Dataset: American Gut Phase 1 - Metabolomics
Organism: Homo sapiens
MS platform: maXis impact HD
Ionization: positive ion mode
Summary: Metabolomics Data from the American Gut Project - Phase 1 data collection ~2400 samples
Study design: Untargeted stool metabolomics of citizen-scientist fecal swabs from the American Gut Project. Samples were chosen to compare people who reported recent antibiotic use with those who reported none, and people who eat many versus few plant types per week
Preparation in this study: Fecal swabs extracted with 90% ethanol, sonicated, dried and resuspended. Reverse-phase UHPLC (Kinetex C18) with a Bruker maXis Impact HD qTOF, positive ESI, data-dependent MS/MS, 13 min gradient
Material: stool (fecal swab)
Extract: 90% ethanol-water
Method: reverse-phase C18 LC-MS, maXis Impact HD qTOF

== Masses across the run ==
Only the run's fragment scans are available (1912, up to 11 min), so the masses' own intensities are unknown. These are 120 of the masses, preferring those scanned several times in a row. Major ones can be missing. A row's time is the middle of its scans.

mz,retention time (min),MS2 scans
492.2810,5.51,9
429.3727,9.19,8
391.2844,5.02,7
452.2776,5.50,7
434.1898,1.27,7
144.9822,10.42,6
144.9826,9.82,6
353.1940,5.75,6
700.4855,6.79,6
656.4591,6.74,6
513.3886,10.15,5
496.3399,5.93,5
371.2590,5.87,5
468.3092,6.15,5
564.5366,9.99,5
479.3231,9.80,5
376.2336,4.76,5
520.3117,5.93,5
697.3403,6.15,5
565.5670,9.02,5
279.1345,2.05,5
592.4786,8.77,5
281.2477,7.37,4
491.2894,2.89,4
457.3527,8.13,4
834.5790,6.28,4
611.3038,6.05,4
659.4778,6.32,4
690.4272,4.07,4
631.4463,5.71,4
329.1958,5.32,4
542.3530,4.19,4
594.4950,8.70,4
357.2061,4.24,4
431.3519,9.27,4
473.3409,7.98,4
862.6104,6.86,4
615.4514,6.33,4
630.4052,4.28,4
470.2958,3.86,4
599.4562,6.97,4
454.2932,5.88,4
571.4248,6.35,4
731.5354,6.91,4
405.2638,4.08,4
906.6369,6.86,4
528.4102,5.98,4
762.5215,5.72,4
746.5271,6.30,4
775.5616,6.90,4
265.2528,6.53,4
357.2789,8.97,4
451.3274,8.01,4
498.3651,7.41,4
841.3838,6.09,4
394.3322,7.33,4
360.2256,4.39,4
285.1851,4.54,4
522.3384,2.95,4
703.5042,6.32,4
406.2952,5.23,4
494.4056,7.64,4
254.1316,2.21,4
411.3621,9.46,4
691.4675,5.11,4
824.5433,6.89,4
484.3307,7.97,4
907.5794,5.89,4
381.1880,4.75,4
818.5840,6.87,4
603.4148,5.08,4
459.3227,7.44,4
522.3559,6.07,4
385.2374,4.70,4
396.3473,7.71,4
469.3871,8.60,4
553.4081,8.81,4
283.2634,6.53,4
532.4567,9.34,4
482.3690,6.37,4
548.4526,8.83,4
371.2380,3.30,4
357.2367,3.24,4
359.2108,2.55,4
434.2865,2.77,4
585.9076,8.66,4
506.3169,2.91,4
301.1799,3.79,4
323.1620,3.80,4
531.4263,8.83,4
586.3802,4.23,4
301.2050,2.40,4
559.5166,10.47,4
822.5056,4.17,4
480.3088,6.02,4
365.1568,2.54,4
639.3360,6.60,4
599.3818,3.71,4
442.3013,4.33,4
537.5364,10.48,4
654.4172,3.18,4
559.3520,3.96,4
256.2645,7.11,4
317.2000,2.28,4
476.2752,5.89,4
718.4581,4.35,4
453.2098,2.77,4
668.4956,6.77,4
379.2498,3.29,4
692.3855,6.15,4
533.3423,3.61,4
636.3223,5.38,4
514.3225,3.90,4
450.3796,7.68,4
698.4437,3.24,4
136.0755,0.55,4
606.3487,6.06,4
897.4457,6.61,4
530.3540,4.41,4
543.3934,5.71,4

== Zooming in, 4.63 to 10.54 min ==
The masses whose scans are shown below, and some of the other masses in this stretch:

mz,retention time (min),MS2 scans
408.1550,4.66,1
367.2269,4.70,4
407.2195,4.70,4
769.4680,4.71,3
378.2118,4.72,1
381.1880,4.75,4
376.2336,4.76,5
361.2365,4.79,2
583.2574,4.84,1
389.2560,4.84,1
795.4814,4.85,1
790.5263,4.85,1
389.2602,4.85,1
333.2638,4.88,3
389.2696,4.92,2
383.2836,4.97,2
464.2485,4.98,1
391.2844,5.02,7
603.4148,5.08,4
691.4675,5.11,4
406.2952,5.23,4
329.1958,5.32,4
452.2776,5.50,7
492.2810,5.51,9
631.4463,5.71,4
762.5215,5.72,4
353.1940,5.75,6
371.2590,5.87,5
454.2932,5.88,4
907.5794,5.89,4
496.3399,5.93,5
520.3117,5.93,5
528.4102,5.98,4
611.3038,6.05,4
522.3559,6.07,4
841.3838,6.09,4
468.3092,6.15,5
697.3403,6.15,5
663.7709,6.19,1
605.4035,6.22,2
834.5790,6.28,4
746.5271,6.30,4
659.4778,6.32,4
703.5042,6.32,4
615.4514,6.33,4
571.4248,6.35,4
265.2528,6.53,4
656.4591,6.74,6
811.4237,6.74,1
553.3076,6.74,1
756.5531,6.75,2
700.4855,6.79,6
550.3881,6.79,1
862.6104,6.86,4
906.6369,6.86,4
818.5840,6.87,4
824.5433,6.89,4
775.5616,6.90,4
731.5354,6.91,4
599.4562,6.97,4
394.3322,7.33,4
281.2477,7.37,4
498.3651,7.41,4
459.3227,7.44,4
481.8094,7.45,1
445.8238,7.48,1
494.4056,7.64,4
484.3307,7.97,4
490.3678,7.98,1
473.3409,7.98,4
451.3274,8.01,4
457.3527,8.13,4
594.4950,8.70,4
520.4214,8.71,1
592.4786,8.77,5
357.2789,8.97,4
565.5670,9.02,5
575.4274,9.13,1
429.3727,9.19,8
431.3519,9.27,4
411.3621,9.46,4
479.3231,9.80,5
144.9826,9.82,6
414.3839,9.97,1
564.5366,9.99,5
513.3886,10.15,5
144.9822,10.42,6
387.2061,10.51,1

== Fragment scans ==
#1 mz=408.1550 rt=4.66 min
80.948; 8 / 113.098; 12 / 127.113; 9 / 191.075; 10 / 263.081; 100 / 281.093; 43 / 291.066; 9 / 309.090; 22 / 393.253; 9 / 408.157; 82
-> Ion formula probably C22H22N3O5+. A better scan would help confirm this. Estimated probability 0.58.
Ranked candidates for C22H21N3O5 [M+H]+:
  0.11 CC(C)C(NC(=O)c1cc2c([nH]c3ccccc32)c(-c2ccc(CO)o2)n1)C(=O)O (in silico)
  0.89 not listed
Peak formulas, by exact mass:
  127.113 = C8H15O+
  263.081 = C16H11N2O2+
  281.093 = C16H13N2O3+
  291.066 = C18H11O4+
  309.090 = C20H11N3O+•
  408.157 = C22H22N3O5+ precursor

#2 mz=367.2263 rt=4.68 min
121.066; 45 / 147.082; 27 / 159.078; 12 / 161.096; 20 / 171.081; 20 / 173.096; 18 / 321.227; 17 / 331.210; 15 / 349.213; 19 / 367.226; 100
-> The ion is C24H31O3+.

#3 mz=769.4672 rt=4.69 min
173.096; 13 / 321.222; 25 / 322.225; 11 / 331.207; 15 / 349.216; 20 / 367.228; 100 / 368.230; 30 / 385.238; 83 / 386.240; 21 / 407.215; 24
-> Ion formula probably C48H65O8+. Estimated probability 0.82.
Peak formulas, by exact mass:
  173.096 = C12H13O+
  321.222 = C23H29O+
  331.207 = C24H27O+
  349.216 = C24H29O2+
  367.228 = C24H31O3+
  385.238 = C24H33O4+

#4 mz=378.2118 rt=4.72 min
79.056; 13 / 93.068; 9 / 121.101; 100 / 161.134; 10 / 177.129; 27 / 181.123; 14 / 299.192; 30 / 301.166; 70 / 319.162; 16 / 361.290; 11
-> The ion is C17H32NO8+. A better scan would help confirm this. Estimated probability 0.94.
Peak formulas, by exact mass:
  121.101 = C9H13+
  161.134 = C12H17+
  181.123 = C11H17O2+
  301.166 = C15H25O6+

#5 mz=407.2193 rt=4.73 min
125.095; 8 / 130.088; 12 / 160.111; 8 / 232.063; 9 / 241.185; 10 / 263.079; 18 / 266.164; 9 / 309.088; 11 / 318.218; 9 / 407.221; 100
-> Ion formula probably C24H32NaO4+. A better scan would help confirm this.

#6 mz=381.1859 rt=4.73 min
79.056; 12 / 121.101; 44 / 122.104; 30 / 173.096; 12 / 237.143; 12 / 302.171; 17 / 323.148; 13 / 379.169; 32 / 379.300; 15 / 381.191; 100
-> Ion formula probably C18H30NaO7+. A better scan would help confirm this.

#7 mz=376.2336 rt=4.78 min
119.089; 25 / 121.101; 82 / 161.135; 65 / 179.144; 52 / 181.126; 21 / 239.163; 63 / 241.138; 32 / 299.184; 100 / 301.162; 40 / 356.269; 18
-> Ion C18H34NO7+, likely [M+NH4]+ of C18H30O7; structure open. A better scan would help confirm this. Estimated probability 0.87.
Peak formulas, by exact mass:
  121.101 = C9H13+
  179.144 = C12H19O+
  239.163 = C14H23O3+
  299.184 = C16H27O5+

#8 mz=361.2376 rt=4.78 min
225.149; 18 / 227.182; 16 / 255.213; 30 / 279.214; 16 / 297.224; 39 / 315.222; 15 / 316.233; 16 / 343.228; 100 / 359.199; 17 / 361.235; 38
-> The ion is C22H33O4+.

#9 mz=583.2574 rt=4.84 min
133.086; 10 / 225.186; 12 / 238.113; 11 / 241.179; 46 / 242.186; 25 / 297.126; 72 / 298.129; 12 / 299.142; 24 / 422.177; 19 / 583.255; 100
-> Ion C33H35N4O6+, likely [M+H]+ of C33H34N4O6; structure open. A better scan would help confirm this. Estimated probability 0.78.
Peak formulas, by exact mass:
  225.186 = C14H25O2+
  241.179 = C14H25O3+
  242.186 = C12H24N3O2+
  299.142 = C22H19O+
  422.177 = C28H24NO3+
  583.255 = C33H35N4O6+ precursor

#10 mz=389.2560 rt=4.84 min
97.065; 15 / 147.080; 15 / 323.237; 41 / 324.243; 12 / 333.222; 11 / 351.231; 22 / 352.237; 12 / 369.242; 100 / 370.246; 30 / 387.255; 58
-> Unassigned.

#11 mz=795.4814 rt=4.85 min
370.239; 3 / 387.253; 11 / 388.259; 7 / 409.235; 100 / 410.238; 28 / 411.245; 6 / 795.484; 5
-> Ion formula probably C48H68NaO8+. Estimated probability 0.77. Class: Steroids and steroid derivatives.

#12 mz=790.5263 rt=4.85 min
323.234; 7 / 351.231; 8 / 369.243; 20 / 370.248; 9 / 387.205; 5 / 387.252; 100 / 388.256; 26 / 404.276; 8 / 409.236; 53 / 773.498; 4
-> Ion formula probably C48H72NO8+. Another ion of the same compound would help confirm this. Estimated probability 0.58.
Peak formulas, by exact mass:
  351.231 = C24H31O2+
  369.243 = C24H33O3+
  387.252 = C24H35O4+
  409.236 = C26H33O4+
  773.498 = C48H69O8+

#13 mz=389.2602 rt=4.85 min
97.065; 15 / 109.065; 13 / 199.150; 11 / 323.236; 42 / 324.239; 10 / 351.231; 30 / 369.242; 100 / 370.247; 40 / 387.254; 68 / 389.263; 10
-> Unassigned.

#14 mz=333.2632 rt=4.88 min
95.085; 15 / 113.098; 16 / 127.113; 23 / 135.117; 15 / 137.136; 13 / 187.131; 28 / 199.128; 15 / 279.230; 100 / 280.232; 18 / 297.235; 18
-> The ion is C18H37O5+. A better scan would help confirm this.

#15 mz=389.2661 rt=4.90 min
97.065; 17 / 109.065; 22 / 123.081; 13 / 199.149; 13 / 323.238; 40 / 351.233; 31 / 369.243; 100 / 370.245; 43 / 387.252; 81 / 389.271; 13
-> Ion formula probably C24H37O4+. A better scan would help confirm this.

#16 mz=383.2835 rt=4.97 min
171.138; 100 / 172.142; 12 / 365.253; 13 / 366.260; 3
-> Ion C18H40NO7+, likely [M+NH4]+ of C18H36O7; structure open. The selected precursor is its M+1 isotope peak. Estimated probability 0.87.

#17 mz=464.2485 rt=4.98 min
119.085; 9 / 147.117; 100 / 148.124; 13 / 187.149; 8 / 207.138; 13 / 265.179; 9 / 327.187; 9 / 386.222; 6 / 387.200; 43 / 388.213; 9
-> Ion C21H38NO10+, likely [M+NH4]+ of C21H34O10; structure open. A better scan would help confirm this. Estimated probability 0.86.
Peak formulas, by exact mass:
  119.085 = C9H11+
  147.117 = C11H15+
  187.149 = C14H19+
  207.138 = C13H19O2+
  265.179 = C16H25O3+
  387.200 = C19H31O8+

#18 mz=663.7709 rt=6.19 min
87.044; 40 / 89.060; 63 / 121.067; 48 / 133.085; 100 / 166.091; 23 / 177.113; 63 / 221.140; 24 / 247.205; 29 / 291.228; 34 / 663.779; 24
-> By mass alone: 89.060 C4H9O2+, 87.044 C4H7O2+. Possible markers: 89.060 (polyethylene glycol unit).

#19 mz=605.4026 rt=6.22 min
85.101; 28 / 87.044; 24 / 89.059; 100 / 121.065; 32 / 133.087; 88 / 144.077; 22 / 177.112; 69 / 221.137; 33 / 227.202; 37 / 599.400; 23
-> By mass alone: 89.059 C4H9O2+, 87.044 C4H7O2+, 85.101 C6H13+. Possible markers: 89.059 (polyethylene glycol unit).

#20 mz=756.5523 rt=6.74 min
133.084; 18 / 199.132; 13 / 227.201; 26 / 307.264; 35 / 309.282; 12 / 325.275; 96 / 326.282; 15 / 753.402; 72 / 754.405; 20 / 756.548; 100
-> Ion C38H78NO13+, likely [M+NH4]+ of C38H74O13; structure open. Estimated probability 0.77.
Ranked candidates for C38H74O13 [M+NH4]+:
  0.17 CCCCCCC(O)CC=CCCCCCCCC(=O)OCCOCCOCCOCCOCCOCCOCCOCCOCCOCCO (in silico)
  0.83 not listed
Peak formulas, by exact mass:
  199.132 = C11H19O3+
  227.201 = C14H27O2+
  307.264 = C20H35O2+
  325.275 = C20H37O3+
  756.548 = C38H78NO13+ precursor

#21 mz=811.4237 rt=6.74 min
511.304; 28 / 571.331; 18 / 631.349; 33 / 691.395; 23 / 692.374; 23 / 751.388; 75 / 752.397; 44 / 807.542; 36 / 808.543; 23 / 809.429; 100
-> Unassigned.

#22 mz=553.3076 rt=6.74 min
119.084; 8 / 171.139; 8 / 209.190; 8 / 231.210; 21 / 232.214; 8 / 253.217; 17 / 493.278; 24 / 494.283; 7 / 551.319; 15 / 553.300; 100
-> No confident match or formula.

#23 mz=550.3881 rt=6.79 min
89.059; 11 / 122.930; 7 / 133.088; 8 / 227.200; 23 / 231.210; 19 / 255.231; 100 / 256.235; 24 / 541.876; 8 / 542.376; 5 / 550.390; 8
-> By mass alone: 89.059 C4H9O2+. Tentative formulas, best first: C35H52NO4+, score 0.24.

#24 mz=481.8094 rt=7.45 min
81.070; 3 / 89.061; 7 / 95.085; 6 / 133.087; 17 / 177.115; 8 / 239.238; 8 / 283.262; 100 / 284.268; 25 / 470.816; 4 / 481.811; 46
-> By mass alone: 95.085 C7H11+.

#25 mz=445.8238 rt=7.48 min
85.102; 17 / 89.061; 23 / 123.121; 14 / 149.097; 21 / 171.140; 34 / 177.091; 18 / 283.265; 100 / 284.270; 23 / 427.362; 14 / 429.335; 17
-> By mass alone: 149.097 C10H13O+, 85.102 C6H13+.

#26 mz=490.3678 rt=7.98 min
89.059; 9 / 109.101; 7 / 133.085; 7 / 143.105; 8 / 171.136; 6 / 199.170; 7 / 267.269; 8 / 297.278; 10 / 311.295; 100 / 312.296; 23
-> Tentative formulas, best first: C33H48NO2+, score 0.58. If C33H48NO2+: fragment formulas: 311.295 C20H39O2+, 297.278 C19H37O2+, 267.269 C18H35O+, 199.170 C12H23O2+, 109.101 C8H13+.

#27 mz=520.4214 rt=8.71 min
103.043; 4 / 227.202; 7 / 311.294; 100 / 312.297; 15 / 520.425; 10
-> Tentative formulas, best first: C28H58NO7+, score 0.39.

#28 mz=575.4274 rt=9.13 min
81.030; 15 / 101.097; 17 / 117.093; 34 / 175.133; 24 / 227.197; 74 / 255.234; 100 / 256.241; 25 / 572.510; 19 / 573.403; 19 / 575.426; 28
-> By mass alone: 101.097 C6H13O+.

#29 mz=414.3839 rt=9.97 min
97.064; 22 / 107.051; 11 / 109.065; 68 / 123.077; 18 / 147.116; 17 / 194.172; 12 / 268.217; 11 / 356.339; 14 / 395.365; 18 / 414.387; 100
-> By mass alone: 147.116 C11H15+, 109.065 C7H9O+.

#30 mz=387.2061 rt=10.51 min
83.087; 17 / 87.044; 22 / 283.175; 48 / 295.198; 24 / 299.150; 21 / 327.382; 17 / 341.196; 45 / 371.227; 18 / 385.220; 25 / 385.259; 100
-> By mass alone: 87.044 C4H7O2+, 83.087 C6H11+.

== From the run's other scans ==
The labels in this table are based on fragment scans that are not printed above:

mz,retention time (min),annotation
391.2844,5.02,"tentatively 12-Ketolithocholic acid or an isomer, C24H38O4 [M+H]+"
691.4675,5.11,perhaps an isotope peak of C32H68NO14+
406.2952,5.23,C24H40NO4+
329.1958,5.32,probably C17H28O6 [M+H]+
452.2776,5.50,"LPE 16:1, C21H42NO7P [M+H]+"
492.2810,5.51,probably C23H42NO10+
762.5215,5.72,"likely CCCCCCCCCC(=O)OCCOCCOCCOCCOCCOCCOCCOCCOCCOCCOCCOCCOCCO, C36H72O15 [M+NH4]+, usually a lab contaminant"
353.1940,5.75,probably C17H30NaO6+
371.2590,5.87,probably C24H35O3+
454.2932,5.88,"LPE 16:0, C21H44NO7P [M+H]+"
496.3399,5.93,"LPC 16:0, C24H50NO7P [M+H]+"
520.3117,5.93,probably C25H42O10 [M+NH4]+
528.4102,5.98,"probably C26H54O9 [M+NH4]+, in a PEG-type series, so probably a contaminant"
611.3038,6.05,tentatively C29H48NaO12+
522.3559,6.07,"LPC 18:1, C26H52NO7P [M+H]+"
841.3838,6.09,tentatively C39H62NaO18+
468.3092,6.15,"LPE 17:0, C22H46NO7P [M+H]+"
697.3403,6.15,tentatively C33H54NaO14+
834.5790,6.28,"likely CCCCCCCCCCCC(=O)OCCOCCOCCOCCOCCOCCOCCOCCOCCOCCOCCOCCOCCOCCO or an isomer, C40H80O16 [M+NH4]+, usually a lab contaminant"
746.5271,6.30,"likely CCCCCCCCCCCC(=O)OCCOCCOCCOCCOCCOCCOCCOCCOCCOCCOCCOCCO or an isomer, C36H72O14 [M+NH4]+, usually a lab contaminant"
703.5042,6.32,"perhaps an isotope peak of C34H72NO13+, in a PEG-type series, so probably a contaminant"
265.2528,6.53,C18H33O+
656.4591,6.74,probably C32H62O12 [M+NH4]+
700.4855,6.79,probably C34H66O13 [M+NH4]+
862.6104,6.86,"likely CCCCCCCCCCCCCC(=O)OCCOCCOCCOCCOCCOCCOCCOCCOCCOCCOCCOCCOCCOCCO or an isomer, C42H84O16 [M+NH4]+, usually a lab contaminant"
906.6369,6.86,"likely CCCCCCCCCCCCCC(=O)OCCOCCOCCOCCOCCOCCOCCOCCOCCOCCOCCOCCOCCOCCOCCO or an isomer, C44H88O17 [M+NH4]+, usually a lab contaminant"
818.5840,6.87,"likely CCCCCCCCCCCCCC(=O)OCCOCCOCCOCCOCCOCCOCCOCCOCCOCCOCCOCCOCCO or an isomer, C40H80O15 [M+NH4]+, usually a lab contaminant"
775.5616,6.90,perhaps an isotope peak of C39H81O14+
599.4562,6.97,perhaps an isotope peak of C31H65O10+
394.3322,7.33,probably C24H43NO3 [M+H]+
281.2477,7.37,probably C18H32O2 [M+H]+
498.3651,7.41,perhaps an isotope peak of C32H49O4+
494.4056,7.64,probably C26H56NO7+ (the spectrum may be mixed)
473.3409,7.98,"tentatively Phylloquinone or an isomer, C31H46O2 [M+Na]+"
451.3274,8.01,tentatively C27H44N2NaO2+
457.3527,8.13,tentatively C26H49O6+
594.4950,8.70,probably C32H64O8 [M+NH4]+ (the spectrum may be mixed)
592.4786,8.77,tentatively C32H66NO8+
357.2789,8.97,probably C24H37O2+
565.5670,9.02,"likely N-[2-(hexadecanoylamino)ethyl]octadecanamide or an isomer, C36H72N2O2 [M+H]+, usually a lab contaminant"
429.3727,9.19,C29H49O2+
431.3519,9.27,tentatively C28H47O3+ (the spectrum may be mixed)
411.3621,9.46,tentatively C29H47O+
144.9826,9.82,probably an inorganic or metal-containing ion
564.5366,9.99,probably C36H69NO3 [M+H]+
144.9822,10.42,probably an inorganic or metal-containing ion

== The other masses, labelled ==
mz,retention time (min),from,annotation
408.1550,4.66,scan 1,tentatively C22H22N3O5+
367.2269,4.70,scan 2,probably C24H31O3+
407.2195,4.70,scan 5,tentatively C24H32NaO4+
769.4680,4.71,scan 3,tentatively C48H65O8+
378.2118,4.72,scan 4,probably C17H32NO8+
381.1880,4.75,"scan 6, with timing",probably [M+Na]+ of the molecule that gives 376.2336 (C18H30O7)
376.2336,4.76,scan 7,probably C18H30O7 [M+NH4]+
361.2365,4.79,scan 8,probably C22H33O4+
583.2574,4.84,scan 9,probably C33H34N4O6 [M+H]+
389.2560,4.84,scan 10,unassigned
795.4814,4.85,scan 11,tentatively C48H68NaO8+
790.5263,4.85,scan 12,tentatively C48H72NO8+
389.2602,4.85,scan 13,unassigned
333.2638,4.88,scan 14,probably C18H37O5+
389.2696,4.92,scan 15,tentatively C24H37O4+
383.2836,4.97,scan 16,perhaps an isotope peak of C18H40NO7+
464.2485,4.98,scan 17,probably C21H34O10 [M+NH4]+
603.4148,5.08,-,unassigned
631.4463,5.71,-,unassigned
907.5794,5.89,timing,probably [2M+H]+ of the molecule that gives 454.2932 (LPE 16:0)
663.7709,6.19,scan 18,unassigned
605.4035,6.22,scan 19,unassigned
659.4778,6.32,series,"likely a PEG-type polymer or detergent, one of a series with steps of C2H4O"
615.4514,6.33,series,"likely a PEG-type polymer or detergent, one of a series with steps of C2H4O"
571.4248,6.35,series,"likely a PEG-type polymer or detergent, one of a series with steps of C2H4O"
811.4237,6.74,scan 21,unassigned
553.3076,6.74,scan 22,unassigned
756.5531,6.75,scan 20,probably C38H74O13 [M+NH4]+
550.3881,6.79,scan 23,unassigned
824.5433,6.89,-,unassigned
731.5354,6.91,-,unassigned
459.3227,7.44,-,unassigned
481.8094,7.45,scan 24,unassigned
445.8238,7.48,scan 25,unassigned
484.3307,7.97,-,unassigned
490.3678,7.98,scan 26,unassigned
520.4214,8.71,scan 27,unassigned
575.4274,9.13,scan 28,unassigned
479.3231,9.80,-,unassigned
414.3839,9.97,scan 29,unassigned
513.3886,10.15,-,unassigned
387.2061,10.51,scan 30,unassigned

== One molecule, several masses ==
- At 4.76 min, 2 masses probably come from one molecule, C18H30O7: 376.2336 [M+NH4]+ and 381.1880 [M+Na]+.
- At 5.88 min, 2 masses probably come from one molecule, LPE 16:0 (C21H44NO7P): 454.2932 [M+H]+ and 907.5794 [2M+H]+.